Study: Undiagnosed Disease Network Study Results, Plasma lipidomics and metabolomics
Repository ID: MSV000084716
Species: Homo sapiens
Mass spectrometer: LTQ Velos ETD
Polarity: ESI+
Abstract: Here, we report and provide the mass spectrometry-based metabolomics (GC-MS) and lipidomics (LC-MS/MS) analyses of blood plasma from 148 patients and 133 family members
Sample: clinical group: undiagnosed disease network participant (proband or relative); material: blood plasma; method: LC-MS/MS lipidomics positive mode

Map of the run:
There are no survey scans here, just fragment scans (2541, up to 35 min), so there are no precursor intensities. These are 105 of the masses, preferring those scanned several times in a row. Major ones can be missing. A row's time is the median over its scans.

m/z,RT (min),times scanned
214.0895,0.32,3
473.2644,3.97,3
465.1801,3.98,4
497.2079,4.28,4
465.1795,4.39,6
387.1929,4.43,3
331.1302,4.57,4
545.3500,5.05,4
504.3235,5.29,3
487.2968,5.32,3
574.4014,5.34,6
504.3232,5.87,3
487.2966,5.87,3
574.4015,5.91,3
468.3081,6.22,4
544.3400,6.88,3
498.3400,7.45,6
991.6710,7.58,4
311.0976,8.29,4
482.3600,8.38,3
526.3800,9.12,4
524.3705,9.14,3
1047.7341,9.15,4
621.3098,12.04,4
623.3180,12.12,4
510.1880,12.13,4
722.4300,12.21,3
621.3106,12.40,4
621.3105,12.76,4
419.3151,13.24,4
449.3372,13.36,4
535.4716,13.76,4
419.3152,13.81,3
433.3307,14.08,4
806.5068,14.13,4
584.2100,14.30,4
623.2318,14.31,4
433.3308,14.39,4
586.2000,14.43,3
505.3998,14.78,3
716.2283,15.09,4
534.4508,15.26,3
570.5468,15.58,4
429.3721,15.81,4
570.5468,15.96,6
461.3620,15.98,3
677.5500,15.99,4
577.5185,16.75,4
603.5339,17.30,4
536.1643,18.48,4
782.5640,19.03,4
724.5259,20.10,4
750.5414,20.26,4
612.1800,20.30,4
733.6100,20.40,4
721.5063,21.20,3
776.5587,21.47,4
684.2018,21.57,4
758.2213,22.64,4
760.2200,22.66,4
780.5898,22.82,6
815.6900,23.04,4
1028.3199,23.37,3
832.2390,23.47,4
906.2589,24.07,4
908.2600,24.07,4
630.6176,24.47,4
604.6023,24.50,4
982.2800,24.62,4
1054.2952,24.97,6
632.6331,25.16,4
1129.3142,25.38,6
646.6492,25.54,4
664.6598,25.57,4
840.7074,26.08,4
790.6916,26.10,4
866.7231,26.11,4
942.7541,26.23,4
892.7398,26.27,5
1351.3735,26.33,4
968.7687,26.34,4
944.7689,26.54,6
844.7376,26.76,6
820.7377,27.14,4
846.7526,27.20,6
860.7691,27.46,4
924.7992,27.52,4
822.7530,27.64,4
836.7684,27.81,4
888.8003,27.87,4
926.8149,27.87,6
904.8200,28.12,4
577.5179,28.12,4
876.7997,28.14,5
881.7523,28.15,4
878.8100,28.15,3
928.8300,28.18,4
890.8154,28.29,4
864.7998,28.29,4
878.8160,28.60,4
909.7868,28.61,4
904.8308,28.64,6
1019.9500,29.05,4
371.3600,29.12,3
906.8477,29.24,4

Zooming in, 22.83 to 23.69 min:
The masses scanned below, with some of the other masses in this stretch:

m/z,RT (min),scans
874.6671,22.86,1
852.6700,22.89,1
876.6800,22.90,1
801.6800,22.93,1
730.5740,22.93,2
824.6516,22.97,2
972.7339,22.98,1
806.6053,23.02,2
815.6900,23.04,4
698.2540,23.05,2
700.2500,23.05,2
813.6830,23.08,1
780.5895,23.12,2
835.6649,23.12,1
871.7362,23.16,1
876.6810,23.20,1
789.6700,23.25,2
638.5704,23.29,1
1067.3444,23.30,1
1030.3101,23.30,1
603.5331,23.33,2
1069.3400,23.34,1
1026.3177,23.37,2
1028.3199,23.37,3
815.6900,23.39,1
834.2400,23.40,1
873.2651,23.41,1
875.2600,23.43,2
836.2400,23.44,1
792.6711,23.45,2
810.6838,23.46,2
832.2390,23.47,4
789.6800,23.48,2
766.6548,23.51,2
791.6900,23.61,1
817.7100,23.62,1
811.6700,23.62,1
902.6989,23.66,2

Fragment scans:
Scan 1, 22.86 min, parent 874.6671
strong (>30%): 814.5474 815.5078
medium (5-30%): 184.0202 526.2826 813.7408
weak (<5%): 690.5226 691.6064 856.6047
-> Ion formula probably C52H93NO7P+. This scan alone may not settle the call. Much of the strong signal is not assigned to this ion.

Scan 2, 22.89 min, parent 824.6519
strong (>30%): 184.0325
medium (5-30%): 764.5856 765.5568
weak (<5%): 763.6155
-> Ion formula probably C48H91NO7P+. This scan alone may not settle the call.

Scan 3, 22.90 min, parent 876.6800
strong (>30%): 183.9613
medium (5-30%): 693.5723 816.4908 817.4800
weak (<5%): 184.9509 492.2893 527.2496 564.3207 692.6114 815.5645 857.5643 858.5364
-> Ion formula probably C52H95NO7P+. This scan alone may not settle the call. Much of the strong signal is not assigned to this ion.

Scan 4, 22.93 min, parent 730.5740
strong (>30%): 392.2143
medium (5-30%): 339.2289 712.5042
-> Ion formula probably C41H81NO7P+.

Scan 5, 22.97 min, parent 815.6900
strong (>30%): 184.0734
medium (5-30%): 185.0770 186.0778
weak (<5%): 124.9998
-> Likely the lipid SM 42:2;O2 (C47H93N2O6P, [M+H]+). The selected precursor is its M+2 isotope peak. Estimated probability 0.81.

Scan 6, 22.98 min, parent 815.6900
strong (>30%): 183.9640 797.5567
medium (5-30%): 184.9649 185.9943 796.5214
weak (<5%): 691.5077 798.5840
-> Ion formula probably C47H94N2O6P+. The selected precursor is its M+2 isotope peak.

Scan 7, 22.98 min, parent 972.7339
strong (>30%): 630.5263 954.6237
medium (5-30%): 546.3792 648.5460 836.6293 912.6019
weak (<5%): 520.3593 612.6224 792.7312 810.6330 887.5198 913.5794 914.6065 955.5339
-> Ion formula probably C54H102NO13+. This scan alone may not settle the call. Much of the strong signal is not assigned to this ion.

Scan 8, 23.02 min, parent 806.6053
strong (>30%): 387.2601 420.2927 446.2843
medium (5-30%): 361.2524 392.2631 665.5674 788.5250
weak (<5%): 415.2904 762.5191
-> The ion is C47H85NO7P+. This scan alone may not settle the call.

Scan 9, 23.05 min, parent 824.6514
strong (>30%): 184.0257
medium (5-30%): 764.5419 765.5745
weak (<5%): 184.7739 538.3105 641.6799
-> Ion formula probably C48H91NO7P+. This scan alone may not settle the call.

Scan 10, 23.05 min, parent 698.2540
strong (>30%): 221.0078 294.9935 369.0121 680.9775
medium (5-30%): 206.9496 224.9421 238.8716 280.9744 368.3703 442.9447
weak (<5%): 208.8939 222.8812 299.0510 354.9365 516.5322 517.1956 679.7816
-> Likely siloxane background ion. This scan alone may not settle the call. Estimated probability 0.93.

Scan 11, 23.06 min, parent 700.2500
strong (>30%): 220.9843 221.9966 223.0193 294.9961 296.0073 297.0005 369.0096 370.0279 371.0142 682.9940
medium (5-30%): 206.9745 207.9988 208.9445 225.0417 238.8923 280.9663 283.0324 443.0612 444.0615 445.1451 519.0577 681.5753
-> Likely siloxane background ion. This scan alone may not settle the call. Estimated probability 0.93.

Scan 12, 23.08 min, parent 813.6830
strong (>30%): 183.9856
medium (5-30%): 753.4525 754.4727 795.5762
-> Ion formula probably C47H94N2O6P+. This scan alone may not settle the call. Much of the strong signal is not assigned to this ion.

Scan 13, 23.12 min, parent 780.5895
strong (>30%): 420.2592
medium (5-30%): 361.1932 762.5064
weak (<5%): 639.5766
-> The ion is C45H83NO7P+. This scan alone may not settle the call. Estimated probability 0.97.
Fragment ions:
m/z 361.1932 C21H30O3P+

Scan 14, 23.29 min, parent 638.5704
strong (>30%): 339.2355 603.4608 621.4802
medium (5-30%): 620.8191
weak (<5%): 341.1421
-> Ion formula probably C39H76NO5+. This scan alone may not settle the call. Much of the strong signal is not assigned to this ion.

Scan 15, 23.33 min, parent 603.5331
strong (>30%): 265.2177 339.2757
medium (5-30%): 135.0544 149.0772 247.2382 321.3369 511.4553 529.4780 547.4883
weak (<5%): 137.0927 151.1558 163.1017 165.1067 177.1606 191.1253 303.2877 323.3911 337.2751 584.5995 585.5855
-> The ion is C39H71O4+. This scan alone may not settle the call.

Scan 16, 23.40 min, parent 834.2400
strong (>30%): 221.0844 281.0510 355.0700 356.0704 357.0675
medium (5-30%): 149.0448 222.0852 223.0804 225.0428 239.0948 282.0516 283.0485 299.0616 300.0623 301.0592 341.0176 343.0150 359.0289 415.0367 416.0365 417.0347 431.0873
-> Low-mass fragments fit 149.0448 C5H9O5+.

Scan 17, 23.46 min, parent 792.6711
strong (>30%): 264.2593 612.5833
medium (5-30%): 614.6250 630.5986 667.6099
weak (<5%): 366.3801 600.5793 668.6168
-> Likely the lipid HexCer 42:2;O2 (C48H91NO8, [M+H-H2O]+). This scan alone may not settle the call. Estimated probability 0.71.
Fragment ions:
m/z 612.5833 C42H76O2+•
m/z 614.6250 C42H80NO+ loss of C6H10O6
m/z 630.5986 C45H76N+

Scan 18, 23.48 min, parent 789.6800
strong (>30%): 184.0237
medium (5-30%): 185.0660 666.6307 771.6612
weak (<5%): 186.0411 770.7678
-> The ion is C45H94N2O6P+. This scan alone may not settle the call.

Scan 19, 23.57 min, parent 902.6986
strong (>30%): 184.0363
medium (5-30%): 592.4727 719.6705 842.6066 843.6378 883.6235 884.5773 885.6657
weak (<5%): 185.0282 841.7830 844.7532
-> Likely the lipid PC O-46:7 (C54H96NO7P, [M+H]+). This scan alone may not settle the call. Estimated probability 0.75.
Fragment ions:
m/z 184.0363 C4H11NO5P+
m/z 592.4727 C39H62NO3+

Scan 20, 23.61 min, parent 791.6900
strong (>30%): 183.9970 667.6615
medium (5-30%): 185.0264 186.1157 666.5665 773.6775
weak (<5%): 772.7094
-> Ion formula probably C45H94N2O6P+. The selected precursor is its M+2 isotope peak.

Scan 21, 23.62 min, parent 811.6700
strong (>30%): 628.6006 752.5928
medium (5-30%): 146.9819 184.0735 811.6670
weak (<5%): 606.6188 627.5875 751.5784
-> Likely the lipid SM 40:0;O2 (C45H93N2O6P, [M+Na]+). Estimated probability 0.77.
Fragment ions:
m/z 146.9819 C2H5NaO4P+
m/z 752.5928 C42H84NNaO6P+ loss of C3H9N
m/z 811.6670 C45H93N2NaO6P+ precursor

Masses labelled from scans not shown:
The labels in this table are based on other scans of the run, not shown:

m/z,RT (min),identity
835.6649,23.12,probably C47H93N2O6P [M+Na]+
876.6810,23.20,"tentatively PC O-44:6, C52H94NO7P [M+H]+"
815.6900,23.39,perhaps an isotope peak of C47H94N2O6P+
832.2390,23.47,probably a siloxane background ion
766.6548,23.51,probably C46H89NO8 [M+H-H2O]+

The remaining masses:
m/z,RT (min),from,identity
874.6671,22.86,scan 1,tentatively C52H93NO7P+ (the spectrum may be mixed)
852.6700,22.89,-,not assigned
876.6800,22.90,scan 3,tentatively C52H95NO7P+ (the spectrum may be mixed)
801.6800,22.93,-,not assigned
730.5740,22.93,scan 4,tentatively C41H81NO7P+
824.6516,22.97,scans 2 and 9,tentatively C48H91NO7P+
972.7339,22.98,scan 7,tentatively C54H102NO13+ (the spectrum may be mixed)
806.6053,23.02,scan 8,probably C47H85NO7P+
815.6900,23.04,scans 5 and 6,perhaps an isotope peak of C47H94N2O6P+
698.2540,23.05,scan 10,probably a siloxane background ion
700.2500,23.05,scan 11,probably a siloxane background ion
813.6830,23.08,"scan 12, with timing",probably [M+H]+ of the molecule that gives 835.6649 (C47H93N2O6P)
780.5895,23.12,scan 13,probably C45H83NO7P+
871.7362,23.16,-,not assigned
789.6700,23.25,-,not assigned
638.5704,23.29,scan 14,tentatively C39H76NO5+ (the spectrum may be mixed)
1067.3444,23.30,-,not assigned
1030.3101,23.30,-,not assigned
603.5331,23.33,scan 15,probably C39H71O4+
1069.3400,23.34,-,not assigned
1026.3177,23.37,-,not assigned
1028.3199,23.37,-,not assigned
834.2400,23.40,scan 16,not assigned
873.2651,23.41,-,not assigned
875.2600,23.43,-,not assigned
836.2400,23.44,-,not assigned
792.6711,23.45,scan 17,"likely HexCer 42:2;O2, C48H91NO8 [M+H-H2O]+"
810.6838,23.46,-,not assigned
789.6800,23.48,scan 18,probably C45H94N2O6P+
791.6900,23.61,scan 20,perhaps an isotope peak of C45H94N2O6P+
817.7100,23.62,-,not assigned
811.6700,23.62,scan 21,"likely SM 40:0;O2, C45H93N2O6P [M+Na]+"
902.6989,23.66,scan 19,"likely PC O-46:7, C54H96NO7P [M+H]+"

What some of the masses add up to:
- At 23.12 min, 2 masses probably come from one molecule, C47H93N2O6P: 835.6649 [M+Na]+ and 813.6830 [M+H]+.